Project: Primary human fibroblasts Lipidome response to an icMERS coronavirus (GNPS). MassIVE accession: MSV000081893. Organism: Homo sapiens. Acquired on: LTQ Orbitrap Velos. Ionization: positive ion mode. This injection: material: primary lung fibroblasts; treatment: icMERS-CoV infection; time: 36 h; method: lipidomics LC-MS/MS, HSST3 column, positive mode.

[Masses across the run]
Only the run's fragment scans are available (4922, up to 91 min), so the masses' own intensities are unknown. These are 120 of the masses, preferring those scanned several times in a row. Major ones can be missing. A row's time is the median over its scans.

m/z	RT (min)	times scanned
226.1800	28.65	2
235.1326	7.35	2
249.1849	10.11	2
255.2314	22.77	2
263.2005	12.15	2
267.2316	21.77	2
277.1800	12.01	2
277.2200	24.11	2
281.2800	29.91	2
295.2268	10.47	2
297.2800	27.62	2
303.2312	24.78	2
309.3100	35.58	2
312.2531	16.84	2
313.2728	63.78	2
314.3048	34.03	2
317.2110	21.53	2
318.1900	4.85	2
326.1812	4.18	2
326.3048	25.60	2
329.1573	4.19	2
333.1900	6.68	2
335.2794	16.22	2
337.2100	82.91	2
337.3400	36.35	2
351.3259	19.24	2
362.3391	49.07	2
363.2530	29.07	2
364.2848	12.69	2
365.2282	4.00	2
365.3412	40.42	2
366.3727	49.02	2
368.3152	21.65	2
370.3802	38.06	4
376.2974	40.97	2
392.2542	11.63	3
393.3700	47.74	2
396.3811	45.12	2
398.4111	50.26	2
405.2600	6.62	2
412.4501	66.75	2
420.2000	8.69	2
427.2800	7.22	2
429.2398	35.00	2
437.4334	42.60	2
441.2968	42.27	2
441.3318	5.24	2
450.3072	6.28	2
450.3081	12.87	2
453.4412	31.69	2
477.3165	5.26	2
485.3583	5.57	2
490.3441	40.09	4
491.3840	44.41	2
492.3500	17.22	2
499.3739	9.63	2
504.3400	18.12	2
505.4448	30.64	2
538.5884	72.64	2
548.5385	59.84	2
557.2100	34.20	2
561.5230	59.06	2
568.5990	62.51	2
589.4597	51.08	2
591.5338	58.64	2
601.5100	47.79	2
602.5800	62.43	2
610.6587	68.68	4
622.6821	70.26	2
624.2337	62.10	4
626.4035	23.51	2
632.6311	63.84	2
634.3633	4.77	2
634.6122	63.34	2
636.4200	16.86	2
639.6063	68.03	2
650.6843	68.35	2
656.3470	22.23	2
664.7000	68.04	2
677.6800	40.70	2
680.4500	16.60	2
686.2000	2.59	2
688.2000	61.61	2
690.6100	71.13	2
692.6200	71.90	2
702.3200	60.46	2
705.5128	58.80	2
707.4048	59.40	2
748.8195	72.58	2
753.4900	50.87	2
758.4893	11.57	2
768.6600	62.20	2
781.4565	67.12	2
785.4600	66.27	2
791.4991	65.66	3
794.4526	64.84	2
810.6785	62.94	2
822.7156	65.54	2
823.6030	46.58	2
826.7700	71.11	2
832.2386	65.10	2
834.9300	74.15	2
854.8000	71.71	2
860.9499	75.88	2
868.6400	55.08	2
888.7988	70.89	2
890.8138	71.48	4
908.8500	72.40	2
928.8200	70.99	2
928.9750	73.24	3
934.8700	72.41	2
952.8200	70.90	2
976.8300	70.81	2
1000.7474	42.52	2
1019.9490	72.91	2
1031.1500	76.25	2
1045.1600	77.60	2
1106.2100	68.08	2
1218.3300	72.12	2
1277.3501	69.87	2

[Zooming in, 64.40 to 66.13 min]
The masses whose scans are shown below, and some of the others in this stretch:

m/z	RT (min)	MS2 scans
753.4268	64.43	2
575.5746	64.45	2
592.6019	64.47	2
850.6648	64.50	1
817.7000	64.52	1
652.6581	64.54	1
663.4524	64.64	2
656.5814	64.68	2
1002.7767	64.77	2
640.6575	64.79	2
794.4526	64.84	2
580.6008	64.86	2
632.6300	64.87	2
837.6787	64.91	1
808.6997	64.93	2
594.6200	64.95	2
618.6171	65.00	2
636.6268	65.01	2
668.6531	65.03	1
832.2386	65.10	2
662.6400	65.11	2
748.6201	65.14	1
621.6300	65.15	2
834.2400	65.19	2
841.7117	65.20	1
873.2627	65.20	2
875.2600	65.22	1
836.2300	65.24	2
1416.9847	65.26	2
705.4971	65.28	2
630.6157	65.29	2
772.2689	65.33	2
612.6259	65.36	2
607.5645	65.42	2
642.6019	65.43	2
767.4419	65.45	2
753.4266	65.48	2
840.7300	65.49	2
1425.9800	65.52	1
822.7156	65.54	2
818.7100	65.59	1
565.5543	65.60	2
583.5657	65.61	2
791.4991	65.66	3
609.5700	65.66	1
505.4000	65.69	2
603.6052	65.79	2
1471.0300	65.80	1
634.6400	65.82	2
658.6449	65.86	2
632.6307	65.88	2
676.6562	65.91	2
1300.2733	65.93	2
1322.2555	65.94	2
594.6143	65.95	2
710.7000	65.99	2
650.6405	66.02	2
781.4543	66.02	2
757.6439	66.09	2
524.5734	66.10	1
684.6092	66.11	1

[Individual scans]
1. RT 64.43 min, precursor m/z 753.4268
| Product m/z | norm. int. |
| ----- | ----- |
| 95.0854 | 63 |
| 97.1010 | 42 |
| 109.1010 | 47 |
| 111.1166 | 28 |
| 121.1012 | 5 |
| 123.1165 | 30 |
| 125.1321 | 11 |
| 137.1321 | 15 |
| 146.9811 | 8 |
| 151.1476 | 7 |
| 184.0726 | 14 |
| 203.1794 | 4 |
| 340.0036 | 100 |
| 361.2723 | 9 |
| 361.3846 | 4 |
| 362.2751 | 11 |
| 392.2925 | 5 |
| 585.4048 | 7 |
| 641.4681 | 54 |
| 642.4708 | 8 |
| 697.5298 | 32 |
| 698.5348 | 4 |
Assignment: Fragments with one fitting formula: 151.1476 C11H19+, 137.1321 C10H17+, 125.1321 C9H17+, 123.1165 C9H15+, 121.1012 C9H13+, 111.1166 C8H15+, 109.1010 C8H13+, 97.1010 C7H13+, 95.0854 C7H11+.

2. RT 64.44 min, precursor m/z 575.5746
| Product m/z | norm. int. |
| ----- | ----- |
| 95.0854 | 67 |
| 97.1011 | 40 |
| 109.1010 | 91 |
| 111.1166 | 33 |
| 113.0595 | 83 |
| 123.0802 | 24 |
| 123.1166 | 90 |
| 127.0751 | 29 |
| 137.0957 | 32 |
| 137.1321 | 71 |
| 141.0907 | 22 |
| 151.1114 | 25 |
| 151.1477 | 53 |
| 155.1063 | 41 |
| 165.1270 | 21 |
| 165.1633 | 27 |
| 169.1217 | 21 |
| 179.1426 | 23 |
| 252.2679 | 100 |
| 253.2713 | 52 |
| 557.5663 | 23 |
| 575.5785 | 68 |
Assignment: Tentative composition C39H75O2+. Confidence 0.56.
Assigned peaks:
  m/z 95.0854 C7H11+
  m/z 97.1011 C7H13+
  m/z 109.1010 C8H13+
  m/z 111.1166 C8H15+
  m/z 113.0595 C6H9O2+
  m/z 123.0802 C8H11O+
  m/z 123.1166 C9H15+
  m/z 127.0751 C7H11O2+
  m/z 137.0957 C9H13O+
  m/z 137.1321 C10H17+
  m/z 141.0907 C8H13O2+
  m/z 151.1114 C10H15O+
  m/z 151.1477 C11H19+
  m/z 155.1063 C9H15O2+
  m/z 165.1270 C11H17O+
  m/z 165.1633 C12H21+
  m/z 169.1217 C10H17O2+
  m/z 179.1426 C12H19O+
  m/z 557.5663 C39H73O+ loss of H2O
  m/z 575.5785 precursor

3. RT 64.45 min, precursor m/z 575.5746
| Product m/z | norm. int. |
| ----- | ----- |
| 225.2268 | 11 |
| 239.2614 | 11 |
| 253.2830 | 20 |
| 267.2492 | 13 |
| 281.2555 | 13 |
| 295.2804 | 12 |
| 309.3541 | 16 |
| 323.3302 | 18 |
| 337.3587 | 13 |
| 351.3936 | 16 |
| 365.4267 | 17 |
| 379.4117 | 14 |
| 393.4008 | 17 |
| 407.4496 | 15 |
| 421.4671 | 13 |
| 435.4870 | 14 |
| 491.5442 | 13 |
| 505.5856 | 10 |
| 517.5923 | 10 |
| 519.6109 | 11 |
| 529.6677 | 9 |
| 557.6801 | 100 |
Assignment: The ion is C39H75O2+. This ion alone may not settle the call. Some main peaks are unassigned, so the spectrum may be mixed.

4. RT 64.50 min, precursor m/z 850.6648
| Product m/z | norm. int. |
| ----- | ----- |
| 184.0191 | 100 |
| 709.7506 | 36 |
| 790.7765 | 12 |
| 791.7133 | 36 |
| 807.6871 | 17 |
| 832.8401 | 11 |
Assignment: Tentative composition C50H93NO7P+. A better scan would help confirm this. Some main peaks are unassigned, so the spectrum may be mixed.

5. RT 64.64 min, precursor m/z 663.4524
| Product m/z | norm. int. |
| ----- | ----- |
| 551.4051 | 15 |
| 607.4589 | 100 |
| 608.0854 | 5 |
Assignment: [M+H]+ of C42H63O4P, probably Tris(2,4-di-tert-butylphenyl)phosphate, CC(C)(C)c1ccc(OP(=O)(Oc2ccc(C(C)(C)C)cc2C(C)(C)C)Oc2ccc(C(C)(C)C)cc2C(C)(C)C)c(C(C)(C)C)c1. A better scan would help confirm this. Confidence 0.74.
Ranked candidates for C42H63O4P [M+H]+:
  Tris(2,4-di-tert-butylphenyl)phosphate, CC(C)(C)c1ccc(OP(=O)(Oc2ccc(C(C)(C)C)cc2C(C)(C)C)Oc2ccc(C(C)(C)C)cc2C(C)(C)C)c(C(C)(C)C)c1 (0.74)
  tris(3,5-ditert-butylphenyl) phosphate, CC(C)(C)c1cc(OP(=O)(Oc2cc(C(C)(C)C)cc(C(C)(C)C)c2)Oc2cc(C(C)(C)C)cc(C(C)(C)C)c2)cc(C(C)(C)C)c1 (0.04)
  other (0.22)

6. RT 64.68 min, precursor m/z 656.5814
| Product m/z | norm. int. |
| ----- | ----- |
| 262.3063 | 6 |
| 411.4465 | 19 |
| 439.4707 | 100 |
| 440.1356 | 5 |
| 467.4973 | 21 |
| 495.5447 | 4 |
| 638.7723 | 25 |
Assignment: The ion is C39H78NO6+. Confidence 0.98. Class: Glycerolipids. A better scan would help confirm this.

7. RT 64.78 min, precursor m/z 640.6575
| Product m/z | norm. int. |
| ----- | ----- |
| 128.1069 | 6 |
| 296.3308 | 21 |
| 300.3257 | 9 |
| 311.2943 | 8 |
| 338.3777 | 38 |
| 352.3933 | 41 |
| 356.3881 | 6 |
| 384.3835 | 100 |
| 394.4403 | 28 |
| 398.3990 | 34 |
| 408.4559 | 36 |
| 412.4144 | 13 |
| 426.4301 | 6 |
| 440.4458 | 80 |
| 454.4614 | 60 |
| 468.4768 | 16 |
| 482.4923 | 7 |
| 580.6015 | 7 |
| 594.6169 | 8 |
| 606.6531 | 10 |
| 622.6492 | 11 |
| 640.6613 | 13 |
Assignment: Tentative composition C41H86NO3+. Confidence 0.82.
Assigned peaks:
  m/z 128.1069 C7H14NO+
  m/z 296.3308 C20H42N+
  m/z 300.3257 C19H42NO+
  m/z 311.2943 C20H39O2+
  m/z 338.3777 C23H48N+
  m/z 352.3933 C24H50N+
  m/z 356.3881 C23H50NO+
  m/z 384.3835 C24H50NO2+
  m/z 394.4403 C27H56N+
  m/z 398.3990 C25H52NO2+
  m/z 408.4559 C28H58N+
  m/z 412.4144 C26H54NO2+
  m/z 426.4301 C27H56NO2+
  m/z 440.4458 C28H58NO2+
  m/z 454.4614 C29H60NO2+
  m/z 468.4768 C30H62NO2+
  m/z 482.4923 C31H64NO2+
  m/z 580.6015 C38H78NO2+ loss of C3H8O
  m/z 594.6169 C39H80NO2+ loss of C2H6O
  m/z 622.6492 C41H84NO2+ loss of H2O
  m/z 640.6613 precursor

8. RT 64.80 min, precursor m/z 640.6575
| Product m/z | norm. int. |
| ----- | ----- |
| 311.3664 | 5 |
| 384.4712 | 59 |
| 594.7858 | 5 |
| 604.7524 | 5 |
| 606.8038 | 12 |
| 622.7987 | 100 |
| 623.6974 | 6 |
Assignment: Tentative composition C41H86NO3+. A better scan would help confirm this.

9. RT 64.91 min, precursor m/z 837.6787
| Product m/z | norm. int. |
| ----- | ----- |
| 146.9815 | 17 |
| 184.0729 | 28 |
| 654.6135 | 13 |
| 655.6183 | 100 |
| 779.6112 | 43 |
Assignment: The ion is C47H95N2NaO6P+. Confidence 0.96.
Assigned peaks:
  m/z 146.9815 C2H5NaO4P+

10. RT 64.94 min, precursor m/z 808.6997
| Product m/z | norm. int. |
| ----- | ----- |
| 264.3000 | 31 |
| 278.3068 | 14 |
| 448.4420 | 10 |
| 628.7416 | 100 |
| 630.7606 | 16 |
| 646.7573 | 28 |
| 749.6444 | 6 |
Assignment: Tentative composition C49H94NO7+. A better scan would help confirm this. Some main peaks are unassigned, so the spectrum may be mixed.

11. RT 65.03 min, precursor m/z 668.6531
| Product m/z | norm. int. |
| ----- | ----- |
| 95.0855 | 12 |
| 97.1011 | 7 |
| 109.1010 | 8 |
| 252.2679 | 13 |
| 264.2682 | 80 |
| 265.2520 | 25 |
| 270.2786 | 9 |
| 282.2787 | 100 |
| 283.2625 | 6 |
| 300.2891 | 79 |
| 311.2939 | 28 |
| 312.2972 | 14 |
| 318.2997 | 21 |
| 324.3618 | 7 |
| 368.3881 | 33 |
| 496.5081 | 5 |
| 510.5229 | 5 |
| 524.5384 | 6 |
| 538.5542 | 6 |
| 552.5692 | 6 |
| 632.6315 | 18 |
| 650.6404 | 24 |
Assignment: Tentatively the lipid Cer 42:0;O3 (C42H85NO4, [M+H]+). Confidence 0.69.
Assigned peaks:
  m/z 95.0855 C7H11+
  m/z 97.1011 C7H13+
  m/z 109.1010 C8H13+
  m/z 252.2679 C17H34N+
  m/z 264.2682 C18H34N+
  m/z 265.2520 C18H33O+
  m/z 270.2786 C17H36NO+
  m/z 282.2787 C18H36NO+
  m/z 283.2625 C18H35O2+
  m/z 300.2891 C18H38NO2+
  m/z 311.2939 C20H39O2+
  m/z 318.2997 C18H40NO3+
  m/z 324.3618 C22H46N+
  m/z 368.3881 C24H50NO+
  m/z 496.5081 C32H66NO2+
  m/z 510.5229 C33H68NO2+
  m/z 524.5384 C34H70NO2+
  m/z 538.5542 C35H72NO2+
  m/z 552.5692 C36H74NO2+
  m/z 632.6315 C42H82NO2+ loss of 2 H2O
  m/z 650.6404 C42H84NO3+ loss of H2O

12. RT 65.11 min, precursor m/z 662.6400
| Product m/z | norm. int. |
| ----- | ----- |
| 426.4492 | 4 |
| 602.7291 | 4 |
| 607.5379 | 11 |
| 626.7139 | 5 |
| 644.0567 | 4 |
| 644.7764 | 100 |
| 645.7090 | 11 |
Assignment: The ion is C43H84NO3+. A better scan would help confirm this.

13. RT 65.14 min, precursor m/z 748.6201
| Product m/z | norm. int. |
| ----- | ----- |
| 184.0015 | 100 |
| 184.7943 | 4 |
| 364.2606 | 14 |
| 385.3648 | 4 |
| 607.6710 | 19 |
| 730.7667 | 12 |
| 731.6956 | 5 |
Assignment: Tentative composition C42H87NO7P+.

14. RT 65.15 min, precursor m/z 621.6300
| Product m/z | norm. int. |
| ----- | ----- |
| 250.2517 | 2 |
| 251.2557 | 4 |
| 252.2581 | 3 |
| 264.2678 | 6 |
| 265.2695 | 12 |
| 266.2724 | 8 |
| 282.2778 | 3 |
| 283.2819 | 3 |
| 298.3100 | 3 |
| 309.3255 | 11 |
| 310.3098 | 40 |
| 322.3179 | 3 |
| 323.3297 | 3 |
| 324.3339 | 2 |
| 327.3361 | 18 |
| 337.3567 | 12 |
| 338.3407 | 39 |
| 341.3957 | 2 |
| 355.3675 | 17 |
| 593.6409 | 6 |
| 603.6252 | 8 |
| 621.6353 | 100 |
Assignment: Ranked ion formulas (unconfirmed): C40H81N2O2+, score 0.11.

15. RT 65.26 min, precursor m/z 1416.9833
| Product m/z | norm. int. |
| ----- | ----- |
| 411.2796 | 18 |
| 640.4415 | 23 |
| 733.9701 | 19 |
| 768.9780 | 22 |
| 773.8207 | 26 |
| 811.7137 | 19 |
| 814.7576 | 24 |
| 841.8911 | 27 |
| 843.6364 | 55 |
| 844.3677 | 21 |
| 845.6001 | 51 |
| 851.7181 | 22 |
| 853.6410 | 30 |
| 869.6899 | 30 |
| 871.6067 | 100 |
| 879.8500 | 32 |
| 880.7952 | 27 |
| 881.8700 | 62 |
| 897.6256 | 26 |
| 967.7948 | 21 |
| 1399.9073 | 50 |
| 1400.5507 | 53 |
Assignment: Tentative composition C77H144NO17P2+. A better scan would help confirm this. Some main peaks are unassigned, so the spectrum may be mixed.

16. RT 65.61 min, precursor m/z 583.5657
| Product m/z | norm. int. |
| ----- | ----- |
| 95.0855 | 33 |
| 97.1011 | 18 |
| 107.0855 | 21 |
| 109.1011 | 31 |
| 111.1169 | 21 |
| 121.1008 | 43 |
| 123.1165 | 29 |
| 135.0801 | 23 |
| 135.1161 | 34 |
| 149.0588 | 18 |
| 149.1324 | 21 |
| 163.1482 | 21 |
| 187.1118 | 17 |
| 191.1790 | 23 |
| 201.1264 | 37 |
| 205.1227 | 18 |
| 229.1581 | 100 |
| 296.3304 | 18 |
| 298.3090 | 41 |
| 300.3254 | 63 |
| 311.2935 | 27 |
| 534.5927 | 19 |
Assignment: Fragments with one fitting formula: 163.1482 C12H19+, 149.1324 C11H17+, 123.1165 C9H15+, 121.1008 C9H13+, 111.1169 C8H15+, 109.1011 C8H13+, 107.0855 C8H11+, 97.1011 C7H13+, 95.0855 C7H11+.

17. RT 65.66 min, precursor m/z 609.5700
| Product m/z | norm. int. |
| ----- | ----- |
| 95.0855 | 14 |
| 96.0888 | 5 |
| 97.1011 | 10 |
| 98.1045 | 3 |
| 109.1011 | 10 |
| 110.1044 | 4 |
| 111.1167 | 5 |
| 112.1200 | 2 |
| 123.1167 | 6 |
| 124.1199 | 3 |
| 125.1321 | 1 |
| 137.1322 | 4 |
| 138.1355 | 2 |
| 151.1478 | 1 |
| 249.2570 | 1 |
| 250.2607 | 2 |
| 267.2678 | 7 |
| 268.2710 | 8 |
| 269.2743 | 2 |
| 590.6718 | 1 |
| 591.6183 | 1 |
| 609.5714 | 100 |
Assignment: Fragments with one fitting formula: 151.1478 C11H19+, 137.1322 C10H17+, 125.1321 C9H17+, 123.1167 C9H15+, 111.1167 C8H15+, 109.1011 C8H13+, 97.1011 C7H13+, 95.0855 C7H11+.

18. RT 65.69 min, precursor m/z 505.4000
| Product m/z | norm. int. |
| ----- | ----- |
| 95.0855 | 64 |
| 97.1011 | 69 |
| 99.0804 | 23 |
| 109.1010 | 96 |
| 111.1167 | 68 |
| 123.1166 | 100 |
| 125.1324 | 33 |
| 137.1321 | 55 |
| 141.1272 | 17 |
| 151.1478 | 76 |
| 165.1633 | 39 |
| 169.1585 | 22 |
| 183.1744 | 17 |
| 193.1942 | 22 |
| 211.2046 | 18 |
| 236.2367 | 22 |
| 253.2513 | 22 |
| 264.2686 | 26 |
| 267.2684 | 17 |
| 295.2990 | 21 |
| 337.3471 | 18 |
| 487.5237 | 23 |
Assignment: Tentative composition C30H53N2O4+. A better scan would help confirm this. Confidence 0.62.
Assigned peaks:
  m/z 95.0855 C7H11+
  m/z 97.1011 C7H13+
  m/z 99.0804 C6H11O+
  m/z 109.1010 C8H13+
  m/z 111.1167 C8H15+
  m/z 123.1166 C9H15+
  m/z 125.1324 C9H17+
  m/z 137.1321 C10H17+
  m/z 141.1272 C9H17O+
  m/z 151.1478 C11H19+
  m/z 165.1633 C12H21+
  m/z 169.1585 C11H21O+
  m/z 183.1744 C12H23O+
  m/z 193.1942 C14H25+
  m/z 211.2046 C14H27O+
  m/z 236.2367 C16H30N+
  m/z 253.2513 C17H33O+
  m/z 264.2686 C18H34N+
  m/z 267.2684 C18H35O+
  m/z 295.2990 C20H39O+
  m/z 337.3471 C23H45O+

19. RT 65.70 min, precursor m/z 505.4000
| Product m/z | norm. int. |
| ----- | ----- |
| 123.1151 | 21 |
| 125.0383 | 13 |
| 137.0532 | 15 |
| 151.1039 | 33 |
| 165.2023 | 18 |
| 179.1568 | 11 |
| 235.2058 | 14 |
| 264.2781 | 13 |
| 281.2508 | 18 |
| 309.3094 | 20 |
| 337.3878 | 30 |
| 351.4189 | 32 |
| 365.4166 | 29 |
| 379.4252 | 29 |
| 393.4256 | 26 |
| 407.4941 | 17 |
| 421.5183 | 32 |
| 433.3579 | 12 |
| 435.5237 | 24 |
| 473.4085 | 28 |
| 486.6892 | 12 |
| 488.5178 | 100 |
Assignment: Tentative composition C30H53N2O4+. A better scan would help confirm this. Some main peaks are unassigned, so the spectrum may be mixed.

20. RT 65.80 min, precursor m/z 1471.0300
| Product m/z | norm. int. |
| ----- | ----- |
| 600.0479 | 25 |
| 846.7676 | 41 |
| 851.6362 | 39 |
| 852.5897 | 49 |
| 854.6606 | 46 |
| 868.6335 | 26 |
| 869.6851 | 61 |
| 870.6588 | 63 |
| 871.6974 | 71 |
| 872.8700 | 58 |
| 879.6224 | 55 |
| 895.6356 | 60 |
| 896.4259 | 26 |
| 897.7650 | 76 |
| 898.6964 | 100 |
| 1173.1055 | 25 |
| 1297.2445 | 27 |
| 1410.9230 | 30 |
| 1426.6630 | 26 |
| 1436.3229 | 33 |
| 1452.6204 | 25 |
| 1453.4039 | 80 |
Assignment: Tentative composition C81H150NO17P2+. A better scan would help confirm this. Some main peaks are unassigned, so the spectrum may be mixed.

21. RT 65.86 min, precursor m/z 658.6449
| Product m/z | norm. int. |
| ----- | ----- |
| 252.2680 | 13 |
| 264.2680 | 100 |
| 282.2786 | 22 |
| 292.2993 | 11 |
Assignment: Lipid: Cer 18:1;O2/26:1 (C44H85NO3, [M+H-H2O]+).
Assigned peaks:
  m/z 252.2680 C17H34N+
  m/z 264.2680 C18H34N+
  m/z 282.2786 C18H36NO+
  m/z 292.2993 C20H38N+

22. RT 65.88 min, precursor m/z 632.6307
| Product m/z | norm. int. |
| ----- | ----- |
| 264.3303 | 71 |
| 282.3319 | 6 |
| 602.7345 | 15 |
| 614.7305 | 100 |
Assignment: Tentative composition C42H82NO2+. A better scan would help confirm this. Some main peaks are unassigned, so the spectrum may be mixed.

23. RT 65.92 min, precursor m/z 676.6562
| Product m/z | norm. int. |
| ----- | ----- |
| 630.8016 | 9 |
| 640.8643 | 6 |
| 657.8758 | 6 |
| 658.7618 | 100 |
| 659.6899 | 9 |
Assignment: The ion is C44H86NO3+. A better scan would help confirm this.

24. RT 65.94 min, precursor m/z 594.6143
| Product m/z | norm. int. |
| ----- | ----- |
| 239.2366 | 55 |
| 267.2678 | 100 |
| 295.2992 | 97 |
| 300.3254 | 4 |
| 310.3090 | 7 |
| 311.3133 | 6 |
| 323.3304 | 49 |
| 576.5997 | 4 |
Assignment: Ranked ion formulas (unconfirmed): C39H80NO2+, score 0.87. Top candidate: [M+H]+ of C39H79NO2. If C39H80NO2+: assigned product ions: 323.3304 C22H43O+, 310.3090 C20H40NO+, 300.3254 C19H42NO+, 295.2992 C20H39O+, 267.2678 C18H35O+, 239.2366 C16H31O+.

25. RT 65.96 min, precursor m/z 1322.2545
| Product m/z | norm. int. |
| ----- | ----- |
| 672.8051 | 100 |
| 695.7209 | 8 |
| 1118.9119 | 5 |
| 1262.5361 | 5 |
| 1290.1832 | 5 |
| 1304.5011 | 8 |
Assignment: Tentative composition C84H166N2NaO6+. This ion alone may not settle the call. Some main peaks are unassigned, so the spectrum may be mixed.

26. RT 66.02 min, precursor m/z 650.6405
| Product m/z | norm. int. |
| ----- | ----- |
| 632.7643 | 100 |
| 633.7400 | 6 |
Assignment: Tentative composition C42H84NO3+. A better scan would help confirm this. Some main peaks are unassigned, so the spectrum may be mixed.

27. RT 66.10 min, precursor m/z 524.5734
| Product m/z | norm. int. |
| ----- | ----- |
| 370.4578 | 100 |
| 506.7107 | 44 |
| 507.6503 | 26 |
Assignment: Tentative composition C35H74NO+.

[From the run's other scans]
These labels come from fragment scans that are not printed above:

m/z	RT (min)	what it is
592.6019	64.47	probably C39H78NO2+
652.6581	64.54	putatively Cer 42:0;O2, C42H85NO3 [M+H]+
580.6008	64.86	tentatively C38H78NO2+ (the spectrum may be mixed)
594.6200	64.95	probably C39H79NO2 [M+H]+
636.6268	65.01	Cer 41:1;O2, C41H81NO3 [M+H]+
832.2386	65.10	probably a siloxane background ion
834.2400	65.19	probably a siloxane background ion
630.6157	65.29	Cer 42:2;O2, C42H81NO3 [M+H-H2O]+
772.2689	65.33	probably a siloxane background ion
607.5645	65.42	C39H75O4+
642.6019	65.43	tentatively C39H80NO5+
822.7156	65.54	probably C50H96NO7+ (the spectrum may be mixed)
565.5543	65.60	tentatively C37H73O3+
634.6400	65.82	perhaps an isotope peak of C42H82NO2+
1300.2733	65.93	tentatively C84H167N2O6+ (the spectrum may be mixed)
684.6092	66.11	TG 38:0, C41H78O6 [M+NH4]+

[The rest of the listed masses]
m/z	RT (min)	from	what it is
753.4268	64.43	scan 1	unassigned
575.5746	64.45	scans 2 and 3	tentatively C39H75O2+
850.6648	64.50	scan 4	tentatively C50H93NO7P+ (the spectrum may be mixed)
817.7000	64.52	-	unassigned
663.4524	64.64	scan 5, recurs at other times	likely Tris(2,4-di-tert-butylphenyl)phosphate, C42H63O4P [M+H]+, usually a lab contaminant (perhaps background, or a peak's tail)
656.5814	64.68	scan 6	probably C39H78NO6+
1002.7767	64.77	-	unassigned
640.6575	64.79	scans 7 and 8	tentatively C41H86NO3+
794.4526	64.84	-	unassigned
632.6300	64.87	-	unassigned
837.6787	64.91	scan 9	C47H95N2NaO6P+
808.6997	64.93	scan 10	tentatively C49H94NO7+ (the spectrum may be mixed)
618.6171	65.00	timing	probably [M+H-H2O]+ of the molecule that gives 636.6268 (Cer 41:1;O2)
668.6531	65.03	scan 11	tentatively Cer 42:0;O3, C42H85NO4 [M+H]+
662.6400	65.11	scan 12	probably C43H84NO3+
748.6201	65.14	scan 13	tentatively C42H87NO7P+
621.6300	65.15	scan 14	unassigned
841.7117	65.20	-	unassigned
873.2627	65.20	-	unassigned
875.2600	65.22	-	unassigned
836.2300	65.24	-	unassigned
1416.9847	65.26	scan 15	tentatively C77H144NO17P2+ (the spectrum may be mixed)
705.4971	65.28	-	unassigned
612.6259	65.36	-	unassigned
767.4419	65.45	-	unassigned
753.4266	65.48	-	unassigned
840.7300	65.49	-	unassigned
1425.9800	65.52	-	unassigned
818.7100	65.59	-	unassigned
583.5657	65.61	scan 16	unassigned
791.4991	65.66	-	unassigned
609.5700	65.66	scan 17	unassigned
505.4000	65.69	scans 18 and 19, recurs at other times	tentatively C30H53N2O4+ (perhaps background, or a peak's tail)
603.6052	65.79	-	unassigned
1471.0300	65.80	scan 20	tentatively C81H150NO17P2+ (the spectrum may be mixed)
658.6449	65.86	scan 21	Cer 18:1;O2/26:1, C44H85NO3 [M+H-H2O]+
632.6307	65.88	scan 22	tentatively C42H82NO2+ (the spectrum may be mixed)
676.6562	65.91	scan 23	probably C44H86NO3+
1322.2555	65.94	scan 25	tentatively C84H166N2NaO6+ (the spectrum may be mixed)
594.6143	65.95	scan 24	unassigned
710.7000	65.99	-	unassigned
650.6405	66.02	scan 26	tentatively C42H84NO3+ (the spectrum may be mixed)
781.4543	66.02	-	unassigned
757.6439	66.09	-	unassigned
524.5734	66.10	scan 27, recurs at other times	tentatively C35H74NO+ (perhaps background, or a peak's tail)

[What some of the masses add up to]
- At 65.01 min, 2 masses probably come from one molecule, Cer 41:1;O2 (C41H81NO3): 636.6268 [M+H]+ and 618.6171 [M+H-H2O]+.